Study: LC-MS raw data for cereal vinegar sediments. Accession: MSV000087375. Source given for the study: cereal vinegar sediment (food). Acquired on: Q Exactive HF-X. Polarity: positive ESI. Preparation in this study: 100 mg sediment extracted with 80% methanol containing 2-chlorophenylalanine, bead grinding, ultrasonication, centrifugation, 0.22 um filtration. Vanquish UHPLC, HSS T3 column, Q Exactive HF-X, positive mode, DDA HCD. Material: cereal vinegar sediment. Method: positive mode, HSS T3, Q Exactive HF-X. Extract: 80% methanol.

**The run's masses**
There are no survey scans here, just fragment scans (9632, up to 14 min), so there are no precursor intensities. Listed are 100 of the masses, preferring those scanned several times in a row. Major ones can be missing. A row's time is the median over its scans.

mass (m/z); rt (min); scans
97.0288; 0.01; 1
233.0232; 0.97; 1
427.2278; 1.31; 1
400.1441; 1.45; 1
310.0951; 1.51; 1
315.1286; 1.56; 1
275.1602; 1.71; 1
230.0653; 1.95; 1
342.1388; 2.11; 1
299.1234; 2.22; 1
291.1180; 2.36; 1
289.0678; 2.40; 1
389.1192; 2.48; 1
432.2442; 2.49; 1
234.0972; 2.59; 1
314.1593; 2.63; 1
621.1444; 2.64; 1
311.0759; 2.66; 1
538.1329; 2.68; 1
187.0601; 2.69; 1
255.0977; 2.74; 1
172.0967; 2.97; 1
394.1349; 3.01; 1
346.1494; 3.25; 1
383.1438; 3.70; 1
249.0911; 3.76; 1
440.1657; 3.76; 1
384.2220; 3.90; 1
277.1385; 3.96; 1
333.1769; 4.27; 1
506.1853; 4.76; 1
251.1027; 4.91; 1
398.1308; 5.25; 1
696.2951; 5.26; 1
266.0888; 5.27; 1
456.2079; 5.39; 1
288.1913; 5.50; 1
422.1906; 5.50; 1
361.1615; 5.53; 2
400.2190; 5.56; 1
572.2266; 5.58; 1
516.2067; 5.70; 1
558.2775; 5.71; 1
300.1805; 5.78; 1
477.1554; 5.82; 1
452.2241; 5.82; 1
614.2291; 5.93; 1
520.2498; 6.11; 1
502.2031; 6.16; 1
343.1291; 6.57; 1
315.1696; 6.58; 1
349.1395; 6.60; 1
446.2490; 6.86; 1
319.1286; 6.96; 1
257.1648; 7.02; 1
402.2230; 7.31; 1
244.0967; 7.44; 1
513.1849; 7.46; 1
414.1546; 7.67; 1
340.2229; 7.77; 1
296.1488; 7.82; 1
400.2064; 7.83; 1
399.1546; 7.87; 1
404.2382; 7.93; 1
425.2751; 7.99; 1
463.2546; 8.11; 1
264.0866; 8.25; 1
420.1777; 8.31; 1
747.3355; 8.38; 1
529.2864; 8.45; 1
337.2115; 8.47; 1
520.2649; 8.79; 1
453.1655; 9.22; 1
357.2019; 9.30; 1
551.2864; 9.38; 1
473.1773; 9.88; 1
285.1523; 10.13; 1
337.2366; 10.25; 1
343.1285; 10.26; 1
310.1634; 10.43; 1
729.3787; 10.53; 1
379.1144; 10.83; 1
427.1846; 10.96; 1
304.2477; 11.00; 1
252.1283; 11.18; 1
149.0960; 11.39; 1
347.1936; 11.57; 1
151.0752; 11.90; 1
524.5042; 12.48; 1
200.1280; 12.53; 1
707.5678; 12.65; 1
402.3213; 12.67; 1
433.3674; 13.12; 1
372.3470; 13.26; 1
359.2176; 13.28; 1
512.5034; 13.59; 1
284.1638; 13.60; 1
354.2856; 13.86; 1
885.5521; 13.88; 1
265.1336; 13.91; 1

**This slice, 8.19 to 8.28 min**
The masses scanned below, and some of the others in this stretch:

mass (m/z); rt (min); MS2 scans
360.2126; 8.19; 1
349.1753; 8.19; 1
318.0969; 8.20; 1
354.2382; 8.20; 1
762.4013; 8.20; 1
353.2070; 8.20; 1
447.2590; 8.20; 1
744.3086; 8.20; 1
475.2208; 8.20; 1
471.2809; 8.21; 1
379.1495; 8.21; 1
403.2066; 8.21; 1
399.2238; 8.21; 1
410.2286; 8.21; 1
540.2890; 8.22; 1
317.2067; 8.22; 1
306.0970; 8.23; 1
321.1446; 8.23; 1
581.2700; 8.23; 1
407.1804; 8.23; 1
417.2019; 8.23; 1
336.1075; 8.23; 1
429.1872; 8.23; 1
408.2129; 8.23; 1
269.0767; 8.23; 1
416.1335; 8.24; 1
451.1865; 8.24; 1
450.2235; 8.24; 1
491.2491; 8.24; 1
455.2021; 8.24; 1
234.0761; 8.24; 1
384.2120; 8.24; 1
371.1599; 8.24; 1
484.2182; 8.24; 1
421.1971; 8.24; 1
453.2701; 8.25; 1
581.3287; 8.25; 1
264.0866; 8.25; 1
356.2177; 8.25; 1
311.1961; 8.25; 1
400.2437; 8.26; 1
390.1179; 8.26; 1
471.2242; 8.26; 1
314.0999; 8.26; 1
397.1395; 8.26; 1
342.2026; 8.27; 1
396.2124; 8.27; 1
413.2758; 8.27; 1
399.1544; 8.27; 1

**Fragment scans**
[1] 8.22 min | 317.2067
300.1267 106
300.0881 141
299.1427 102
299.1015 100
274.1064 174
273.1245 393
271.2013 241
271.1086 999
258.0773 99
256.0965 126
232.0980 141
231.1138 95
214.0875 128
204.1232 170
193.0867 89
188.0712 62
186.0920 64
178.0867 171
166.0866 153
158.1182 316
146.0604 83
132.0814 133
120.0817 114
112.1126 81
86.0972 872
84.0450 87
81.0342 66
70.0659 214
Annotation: Best ion formula, uncertain: C15H29N2O5+.

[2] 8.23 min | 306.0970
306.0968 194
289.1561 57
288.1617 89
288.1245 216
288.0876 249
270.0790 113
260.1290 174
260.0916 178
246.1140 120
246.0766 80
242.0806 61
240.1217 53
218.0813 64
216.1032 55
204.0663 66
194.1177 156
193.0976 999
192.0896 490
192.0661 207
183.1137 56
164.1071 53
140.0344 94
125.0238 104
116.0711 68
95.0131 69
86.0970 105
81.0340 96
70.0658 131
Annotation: Best ion formula, uncertain: C15H16NO6+.

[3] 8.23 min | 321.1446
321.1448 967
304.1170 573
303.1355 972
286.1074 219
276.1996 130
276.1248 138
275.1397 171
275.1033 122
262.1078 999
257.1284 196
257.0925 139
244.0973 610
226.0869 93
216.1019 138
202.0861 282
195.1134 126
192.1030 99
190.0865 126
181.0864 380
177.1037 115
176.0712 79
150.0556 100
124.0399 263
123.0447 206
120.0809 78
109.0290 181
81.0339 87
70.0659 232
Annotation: Composition C16H21N2O5+; not identified further. (p = 1.00).
Assigned peaks: 70.0659 C4H8N+; 81.0339 C5H5O+; 109.0290 C6H5O2+; 120.0809 C8H10N+; 123.0447 C7H7O2+; 124.0399 C6H6NO2+; 150.0556 C8H8NO2+; 176.0712 C10H10NO2+; 177.1037 C10H13N2O+; 181.0864 C10H13O3+; 190.0865 C11H12NO2+; 192.1030 C11H14NO2+; 195.1134 C10H15N2O2+; 216.1019 C13H14NO2+; 226.0869 C14H12NO2+; 244.0973 C14H14NO3+ loss of C2H7NO2; 257.0925 C14H13N2O3+; 262.1078 C14H16NO4+ loss of C2H5NO; 275.1033 C14H15N2O4+ loss of C2H6O; 275.1397 C15H19N2O3+ loss of CH2O2; 276.1248 C15H18NO4+ loss of CH3NO; 303.1355 C16H19N2O4+ loss of H2O; 321.1448 C16H21N2O5+ precursor

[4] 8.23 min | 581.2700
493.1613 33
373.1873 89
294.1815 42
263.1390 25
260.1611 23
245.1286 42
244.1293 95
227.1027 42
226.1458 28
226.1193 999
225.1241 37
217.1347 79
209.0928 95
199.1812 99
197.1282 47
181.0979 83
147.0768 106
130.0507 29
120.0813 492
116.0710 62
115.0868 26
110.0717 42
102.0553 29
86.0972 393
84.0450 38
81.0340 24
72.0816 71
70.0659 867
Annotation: By mass alone: 147.0768 C5H11N2O3+, 120.0813 C8H10N+, 116.0710 C5H10NO2+, 86.0972 C5H12N+, 72.0816 C4H10N+, 70.0659 C4H8N+. Often a marker: 120.0813 (phenylalanine immonium), 86.0972 (leucine or isoleucine immonium), 70.0659 (proline immonium); isomers are possible.

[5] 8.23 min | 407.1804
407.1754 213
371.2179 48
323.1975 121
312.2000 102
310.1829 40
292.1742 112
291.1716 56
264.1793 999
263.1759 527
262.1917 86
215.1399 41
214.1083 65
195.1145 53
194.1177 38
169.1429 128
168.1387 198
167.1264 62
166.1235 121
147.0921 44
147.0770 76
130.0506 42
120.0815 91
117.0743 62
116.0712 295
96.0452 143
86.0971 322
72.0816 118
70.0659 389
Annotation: By mass alone: 168.1387 C10H18NO+, 166.1235 C10H16NO+, 147.0770 C5H11N2O3+, 120.0815 C8H10N+, 116.0712 C5H10NO2+, 96.0452 C5H6NO+, 86.0971 C5H12N+, 72.0816 C4H10N+, 70.0659 C4H8N+. Often a marker: 86.0971 (leucine or isoleucine immonium), 70.0659 (proline immonium); isomers are possible.

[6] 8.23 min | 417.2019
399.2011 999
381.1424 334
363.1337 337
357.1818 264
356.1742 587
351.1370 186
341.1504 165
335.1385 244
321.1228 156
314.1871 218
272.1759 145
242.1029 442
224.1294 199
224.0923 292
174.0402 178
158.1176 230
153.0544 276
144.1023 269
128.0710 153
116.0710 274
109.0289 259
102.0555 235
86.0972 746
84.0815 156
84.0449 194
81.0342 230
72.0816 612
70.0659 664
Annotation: Neutral losses: C2H4O2 to 357.1818. By mass alone: 144.1023 C7H14NO2+, 128.0710 C6H10NO2+, 116.0710 C5H10NO2+, 109.0289 C6H5O2+, 102.0555 C4H8NO2+, 86.0972 C5H12N+, 84.0815 C5H10N+, 84.0449 C4H6NO+, 81.0342 C5H5O+, 72.0816 C4H10N+, 70.0659 C4H8N+. Often a marker: 86.0972 (leucine or isoleucine immonium), 84.0815 (lysine or pipecolate immonium), 84.0449 (glutamate or glutamine fragment); isomers are possible.

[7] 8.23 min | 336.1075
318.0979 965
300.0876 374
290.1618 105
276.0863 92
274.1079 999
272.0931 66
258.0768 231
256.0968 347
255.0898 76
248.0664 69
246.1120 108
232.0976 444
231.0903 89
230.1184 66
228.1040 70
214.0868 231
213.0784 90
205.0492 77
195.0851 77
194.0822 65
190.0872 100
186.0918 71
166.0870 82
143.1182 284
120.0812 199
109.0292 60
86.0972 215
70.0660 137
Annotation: Likely formula C16H17NO7 ([M+H]+, ion C16H18NO7+). (p = 0.84).
Assigned peaks: 70.0660 C4H8N+; 86.0972 C5H12N+; 109.0292 C6H5O2+; 120.0812 C8H10N+; 166.0870 C9H12NO2+; 186.0918 C12H12NO+; 190.0872 C11H12NO2+; 194.0822 C10H12NO3+; 214.0868 C13H12NO2+; 230.1184 C14H16NO2+; 232.0976 C13H14NO3+; 258.0768 C14H12NO4+ loss of C2H6O3; 272.0931 C15H14NO4+ loss of CH2O2 + H2O; 274.1079 C15H16NO4+ loss of CH2O3; 300.0876 C16H14NO5+ loss of 2 H2O; 318.0979 C16H16NO6+ loss of H2O

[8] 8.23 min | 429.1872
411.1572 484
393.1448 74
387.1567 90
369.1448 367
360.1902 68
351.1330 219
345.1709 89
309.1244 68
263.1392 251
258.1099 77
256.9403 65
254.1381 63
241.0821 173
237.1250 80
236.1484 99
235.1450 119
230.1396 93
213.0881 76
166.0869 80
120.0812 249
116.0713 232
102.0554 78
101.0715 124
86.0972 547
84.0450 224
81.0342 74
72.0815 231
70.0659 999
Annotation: By mass alone: 120.0812 C8H10N+, 116.0713 C5H10NO2+, 102.0554 C4H8NO2+, 101.0715 C4H9N2O+, 86.0972 C5H12N+, 84.0450 C4H6NO+, 81.0342 C5H5O+, 72.0815 C4H10N+, 70.0659 C4H8N+. Often a marker: 120.0812 (phenylalanine immonium), 86.0972 (leucine or isoleucine immonium), 84.0450 (glutamate or glutamine fragment); isomers are possible.

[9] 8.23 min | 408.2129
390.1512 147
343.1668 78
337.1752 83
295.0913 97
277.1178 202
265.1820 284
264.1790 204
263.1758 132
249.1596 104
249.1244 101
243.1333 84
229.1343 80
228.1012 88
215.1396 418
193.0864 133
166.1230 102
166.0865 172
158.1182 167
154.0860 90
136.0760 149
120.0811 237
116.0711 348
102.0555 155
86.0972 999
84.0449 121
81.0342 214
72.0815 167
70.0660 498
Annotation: Best ion formula, uncertain: C20H30N3O6+. (p = 0.57).
Possible structures for C20H29N3O6 [M+H]+ (probability): Ile-Glu-Phe, CCC(C)C(N)C(=O)NC(CCC(=O)O)C(=O)NC(Cc1ccccc1)C(=O)O (0.18); Glu-Ile-Phe, CCC(C)C(NC(=O)C(N)CCC(=O)O)C(=O)NC(Cc1ccccc1)C(=O)O (0.09); Leu-Glu-Phe, CC(C)CC(N)C(=O)NC(CCC(=O)O)C(=O)NC(Cc1ccccc1)C(=O)O (0.07); Glu-Leu-Phe, CC(C)CC(NC(=O)C(N)CCC(=O)O)C(=O)NC(Cc1ccccc1)C(=O)O (0.04); other (0.62)
Assigned peaks: 70.0660 C4H8N+; 72.0815 C4H10N+; 81.0342 C5H5O+; 84.0449 C4H6NO+; 86.0972 C5H12N+; 102.0555 C4H8NO2+; 116.0711 C5H10NO2+; 120.0811 C8H10N+; 136.0760 C8H10NO+; 154.0860 C8H12NO2+; 158.1182 C8H16NO2+; 166.0865 C9H12NO2+; 166.1230 C10H16NO+; 193.0864 C11H13O3+; 215.1396 C10H19N2O3+; 229.1343 C14H17N2O+; 249.1244 C13H17N2O3+; 263.1758 C15H23N2O2+; 265.1820 C16H25O3+; 343.1668 C19H23N2O4+

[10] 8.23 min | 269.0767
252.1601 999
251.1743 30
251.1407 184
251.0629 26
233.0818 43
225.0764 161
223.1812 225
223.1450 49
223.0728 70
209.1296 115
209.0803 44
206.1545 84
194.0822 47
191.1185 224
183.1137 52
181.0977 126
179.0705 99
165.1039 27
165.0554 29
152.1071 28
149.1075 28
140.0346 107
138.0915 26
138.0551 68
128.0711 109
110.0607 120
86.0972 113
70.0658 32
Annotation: Neutral losses: C5H7NO3 to 140.0346. By mass alone: 140.0346 C6H6NO3+, 138.0551 C7H8NO2+, 128.0711 C6H10NO2+, 110.0607 C6H8NO+, 86.0972 C5H12N+.

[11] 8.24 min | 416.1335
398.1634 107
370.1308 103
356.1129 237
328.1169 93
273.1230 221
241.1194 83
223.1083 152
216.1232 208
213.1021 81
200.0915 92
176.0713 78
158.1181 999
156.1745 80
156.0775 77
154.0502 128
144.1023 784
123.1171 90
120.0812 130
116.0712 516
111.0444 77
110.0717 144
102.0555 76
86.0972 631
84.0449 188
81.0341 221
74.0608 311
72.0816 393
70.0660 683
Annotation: Neutral losses: CH2O2 to 370.1308. By mass alone: 158.1181 C8H16NO2+, 156.0775 C6H10N3O2+, 154.0502 C7H8NO3+, 144.1023 C7H14NO2+, 123.1171 C9H15+, 120.0812 C8H10N+, 116.0712 C5H10NO2+, 111.0444 C6H7O2+, 110.0717 C5H8N3+, 102.0555 C4H8NO2+, 86.0972 C5H12N+, 84.0449 C4H6NO+, 81.0341 C5H5O+, 74.0608 C3H8NO+, 72.0816 C4H10N+, 70.0660 C4H8N+. Often a marker: 86.0972 (leucine or isoleucine immonium), 84.0449 (glutamate or glutamine fragment), 70.0660 (proline immonium); isomers are possible.

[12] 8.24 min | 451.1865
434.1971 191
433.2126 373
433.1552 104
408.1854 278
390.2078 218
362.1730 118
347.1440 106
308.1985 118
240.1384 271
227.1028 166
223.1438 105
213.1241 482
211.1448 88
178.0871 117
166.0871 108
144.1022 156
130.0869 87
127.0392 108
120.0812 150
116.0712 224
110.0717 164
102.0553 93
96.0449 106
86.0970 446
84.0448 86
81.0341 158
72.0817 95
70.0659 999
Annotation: By mass alone: 166.0871 C9H12NO2+, 144.1022 C7H14NO2+, 130.0869 C6H12NO2+, 127.0392 C6H7O3+, 120.0812 C8H10N+, 116.0712 C5H10NO2+, 110.0717 C5H8N3+, 102.0553 C4H8NO2+, 96.0449 C5H6NO+, 86.0970 C5H12N+, 84.0448 C4H6NO+, 81.0341 C5H5O+, 70.0659 C4H8N+. Often a marker: 120.0812 (phenylalanine immonium), 110.0717 (histidine immonium), 86.0970 (leucine or isoleucine immonium); isomers are possible.

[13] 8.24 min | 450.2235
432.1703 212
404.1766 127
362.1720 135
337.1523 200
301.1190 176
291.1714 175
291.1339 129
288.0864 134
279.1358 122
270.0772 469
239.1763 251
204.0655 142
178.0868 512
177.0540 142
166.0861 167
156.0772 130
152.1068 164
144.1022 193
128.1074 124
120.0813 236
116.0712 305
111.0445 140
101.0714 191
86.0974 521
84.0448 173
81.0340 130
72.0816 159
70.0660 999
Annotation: By mass alone: 156.0772 C6H10N3O2+, 144.1022 C7H14NO2+, 128.1074 C7H14NO+, 120.0813 C8H10N+, 116.0712 C5H10NO2+, 111.0445 C6H7O2+, 101.0714 C4H9N2O+, 84.0448 C4H6NO+, 81.0340 C5H5O+, 72.0816 C4H10N+, 70.0660 C4H8N+. Often a marker: 120.0813 (phenylalanine immonium), 84.0448 (glutamate or glutamine fragment), 70.0660 (proline immonium); isomers are possible.

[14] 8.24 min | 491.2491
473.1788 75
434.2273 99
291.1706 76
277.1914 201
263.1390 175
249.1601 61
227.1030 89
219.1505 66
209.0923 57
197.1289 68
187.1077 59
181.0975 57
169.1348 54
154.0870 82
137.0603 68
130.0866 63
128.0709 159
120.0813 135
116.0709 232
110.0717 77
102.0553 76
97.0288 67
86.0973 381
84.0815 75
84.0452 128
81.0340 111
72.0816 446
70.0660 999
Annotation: By mass alone: 169.1348 C9H17N2O+, 154.0870 C8H12NO2+, 130.0866 C6H12NO2+, 128.0709 C6H10NO2+, 120.0813 C8H10N+, 116.0709 C5H10NO2+, 110.0717 C5H8N3+, 102.0553 C4H8NO2+, 97.0288 C5H5O2+, 86.0973 C5H12N+, 84.0815 C5H10N+, 84.0452 C4H6NO+, 81.0340 C5H5O+, 72.0816 C4H10N+. Often a marker: 86.0973 (leucine or isoleucine immonium); isomers are possible.

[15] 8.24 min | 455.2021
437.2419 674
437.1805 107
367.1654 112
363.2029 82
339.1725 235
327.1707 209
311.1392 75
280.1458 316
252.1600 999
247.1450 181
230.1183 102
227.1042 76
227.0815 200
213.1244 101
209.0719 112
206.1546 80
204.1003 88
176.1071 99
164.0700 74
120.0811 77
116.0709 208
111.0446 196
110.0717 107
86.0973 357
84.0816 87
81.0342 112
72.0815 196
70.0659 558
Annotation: By mass alone: 120.0811 C8H10N+, 116.0709 C5H10NO2+, 111.0446 C6H7O2+, 110.0717 C5H8N3+, 86.0973 C5H12N+, 84.0816 C5H10N+, 81.0342 C5H5O+, 72.0815 C4H10N+, 70.0659 C4H8N+. Often a marker: 86.0973 (leucine or isoleucine immonium), 70.0659 (proline immonium); isomers are possible.

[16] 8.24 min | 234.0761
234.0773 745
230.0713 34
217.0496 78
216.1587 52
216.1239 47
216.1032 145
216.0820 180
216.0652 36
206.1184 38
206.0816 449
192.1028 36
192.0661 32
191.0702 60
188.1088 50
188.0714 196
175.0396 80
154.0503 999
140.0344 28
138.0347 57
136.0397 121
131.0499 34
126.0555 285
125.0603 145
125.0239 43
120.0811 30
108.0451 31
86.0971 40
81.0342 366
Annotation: Likely formula C12H11NO4 ([M+H]+, ion C12H12NO4+). (p = 0.97).
Assigned peaks: 81.0342 C5H5O+; 125.0239 C6H5O3+; 125.0603 C7H9O2+; 126.0555 C6H8NO2+; 136.0397 C7H6NO2+ loss of C5H6O2; 154.0503 C7H8NO3+ loss of C5H4O; 175.0396 C10H7O3+ loss of C2H5NO; 188.0714 C11H10NO2+ loss of CH2O2; 191.0702 C11H11O3+ loss of HNCO; 206.0816 C11H12NO3+ loss of CO; 217.0496 C12H9O4+ loss of NH3; 234.0773 C12H12NO4+ precursor

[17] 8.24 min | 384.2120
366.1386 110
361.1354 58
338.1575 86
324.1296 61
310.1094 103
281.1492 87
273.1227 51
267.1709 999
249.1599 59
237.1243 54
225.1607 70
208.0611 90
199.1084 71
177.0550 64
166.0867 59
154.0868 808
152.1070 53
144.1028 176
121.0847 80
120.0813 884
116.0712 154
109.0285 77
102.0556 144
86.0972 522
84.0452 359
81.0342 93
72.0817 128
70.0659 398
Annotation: Best ion formula, uncertain: C18H30N3O6+. (p = 0.52).
Assigned peaks: 70.0659 C4H8N+; 72.0817 C4H10N+; 81.0342 C5H5O+; 84.0452 C4H6NO+; 86.0972 C5H12N+; 102.0556 C4H8NO2+; 109.0285 C6H5O2+; 116.0712 C5H10NO2+; 120.0813 C8H10N+; 144.1028 C7H14NO2+; 152.1070 C9H14NO+; 154.0868 C8H12NO2+; 166.0867 C9H12NO2+; 177.0550 C10H9O3+; 199.1084 C9H15N2O3+; 208.0611 C10H10NO4+; 225.1607 C12H21N2O2+; 237.1243 C12H17N2O3+; 267.1709 C14H23N2O3+

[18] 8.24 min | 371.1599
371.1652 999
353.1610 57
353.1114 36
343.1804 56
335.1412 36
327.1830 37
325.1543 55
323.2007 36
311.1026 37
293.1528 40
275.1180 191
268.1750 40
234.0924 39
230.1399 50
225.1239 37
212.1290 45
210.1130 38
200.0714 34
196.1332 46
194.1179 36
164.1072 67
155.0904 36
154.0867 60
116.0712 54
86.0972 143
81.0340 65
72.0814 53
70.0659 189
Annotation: Neutral losses: 2 H2O to 335.1412. By mass alone: 164.1072 C10H14NO+, 154.0867 C8H12NO2+, 116.0712 C5H10NO2+, 86.0972 C5H12N+, 81.0340 C5H5O+, 72.0814 C4H10N+, 70.0659 C4H8N+. Often a marker: 86.0972 (leucine or isoleucine immonium), 70.0659 (proline immonium); isomers are possible.

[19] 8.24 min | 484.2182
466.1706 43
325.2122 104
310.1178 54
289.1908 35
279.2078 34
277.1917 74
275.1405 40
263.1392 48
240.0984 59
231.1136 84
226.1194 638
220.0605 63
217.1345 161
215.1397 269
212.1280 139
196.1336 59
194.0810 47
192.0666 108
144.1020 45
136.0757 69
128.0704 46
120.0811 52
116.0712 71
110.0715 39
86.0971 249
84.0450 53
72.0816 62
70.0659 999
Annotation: Best ion formula, uncertain: C24H30N5O6+. This ion alone may not settle the call. (p = 0.70).
Assigned peaks: 70.0659 C4H8N+; 72.0816 C4H10N+; 84.0450 C4H6NO+; 86.0971 C5H12N+; 116.0712 C5H10NO2+; 120.0811 C8H10N+; 128.0704 C6H10NO2+; 136.0757 C8H10NO+; 144.1020 C7H14NO2+; 192.0666 C10H10NO3+; 196.1336 C11H18NO2+; 212.1280 C9H16N4O2+•; 215.1397 C10H19N2O3+; 217.1345 C13H17N2O+; 220.0605 C11H10NO4+; 226.1194 C10H16N3O3+; 231.1136 C13H15N2O2+; 240.0984 C10H14N3O4+; 275.1405 C15H19N2O3+; 277.1917 C16H25N2O2+

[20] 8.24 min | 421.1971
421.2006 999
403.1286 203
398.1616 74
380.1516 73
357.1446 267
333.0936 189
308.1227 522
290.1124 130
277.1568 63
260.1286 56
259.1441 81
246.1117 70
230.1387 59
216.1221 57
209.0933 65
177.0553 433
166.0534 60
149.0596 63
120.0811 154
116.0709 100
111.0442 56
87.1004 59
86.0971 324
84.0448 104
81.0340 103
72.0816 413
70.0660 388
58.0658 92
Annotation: Best ion formula, uncertain: C21H29N2O7+. This ion alone may not settle the call. (p = 0.50).
Assigned peaks: 58.0658 C3H8N+; 70.0660 C4H8N+; 72.0816 C4H10N+; 81.0340 C5H5O+; 84.0448 C4H6NO+; 86.0971 C5H12N+; 111.0442 C6H7O2+; 116.0709 C5H10NO2+; 120.0811 C8H10N+; 149.0596 C9H9O2+; 166.0534 C11H6N2+•; 177.0553 C10H9O3+; 209.0933 C10H13N2O3+; 260.1286 C15H18NO3+; 277.1568 C15H21N2O3+; 290.1124 C11H18N2O7+•; 421.2006 C21H29N2O7+ precursor

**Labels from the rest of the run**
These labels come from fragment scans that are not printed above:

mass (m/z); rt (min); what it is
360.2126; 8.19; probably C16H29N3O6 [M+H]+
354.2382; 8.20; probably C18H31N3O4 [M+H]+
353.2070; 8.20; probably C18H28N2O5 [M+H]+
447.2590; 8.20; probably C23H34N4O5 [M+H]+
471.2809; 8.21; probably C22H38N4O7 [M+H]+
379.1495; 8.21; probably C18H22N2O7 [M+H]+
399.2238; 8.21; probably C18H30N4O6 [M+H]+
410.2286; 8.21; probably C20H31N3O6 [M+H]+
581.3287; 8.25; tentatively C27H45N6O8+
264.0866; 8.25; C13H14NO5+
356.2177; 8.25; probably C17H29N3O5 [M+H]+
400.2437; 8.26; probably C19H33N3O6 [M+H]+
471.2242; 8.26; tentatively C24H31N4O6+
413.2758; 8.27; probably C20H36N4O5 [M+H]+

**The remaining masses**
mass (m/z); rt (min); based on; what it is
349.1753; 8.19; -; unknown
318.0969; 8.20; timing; probably [M+H-H2O]+ of the molecule that gives 336.1075 (C16H17NO7)
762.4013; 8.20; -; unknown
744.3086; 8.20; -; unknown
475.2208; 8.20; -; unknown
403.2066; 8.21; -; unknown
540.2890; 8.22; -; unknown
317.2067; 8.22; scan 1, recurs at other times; tentatively C15H29N2O5+ (perhaps background, or a peak's tail)
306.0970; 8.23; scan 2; tentatively C15H16NO6+
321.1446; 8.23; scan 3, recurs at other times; C16H21N2O5+ (perhaps background, or a peak's tail)
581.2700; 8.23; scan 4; unknown
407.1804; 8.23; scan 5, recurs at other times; unknown (perhaps background, or a peak's tail)
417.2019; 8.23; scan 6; unknown
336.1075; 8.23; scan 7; probably C16H17NO7 [M+H]+
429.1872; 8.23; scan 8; unknown
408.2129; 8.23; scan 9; tentatively C20H30N3O6+
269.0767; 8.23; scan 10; unknown
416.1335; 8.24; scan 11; unknown
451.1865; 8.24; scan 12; unknown
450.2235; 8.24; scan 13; unknown
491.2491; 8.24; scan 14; unknown
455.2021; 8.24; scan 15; unknown
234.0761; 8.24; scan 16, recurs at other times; probably C12H11NO4 [M+H]+ (perhaps background, or a peak's tail)
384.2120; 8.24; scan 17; tentatively C18H30N3O6+
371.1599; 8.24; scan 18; unknown
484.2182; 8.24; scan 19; tentatively C24H30N5O6+
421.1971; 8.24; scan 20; tentatively C21H29N2O7+
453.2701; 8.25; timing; probably [M+H-H2O]+ of the molecule that gives 471.2809 (C22H38N4O7)
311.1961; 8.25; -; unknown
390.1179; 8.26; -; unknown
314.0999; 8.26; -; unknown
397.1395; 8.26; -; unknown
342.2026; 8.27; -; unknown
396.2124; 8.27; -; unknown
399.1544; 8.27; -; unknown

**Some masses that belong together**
- At 8.21 min, 2 masses probably come from one molecule, C22H38N4O7: 471.2809 [M+H]+ and 453.2701 [M+H-H2O]+.
- At 8.23 min, 2 masses probably come from one molecule, C16H17NO7: 336.1075 [M+H]+ and 318.0969 [M+H-H2O]+.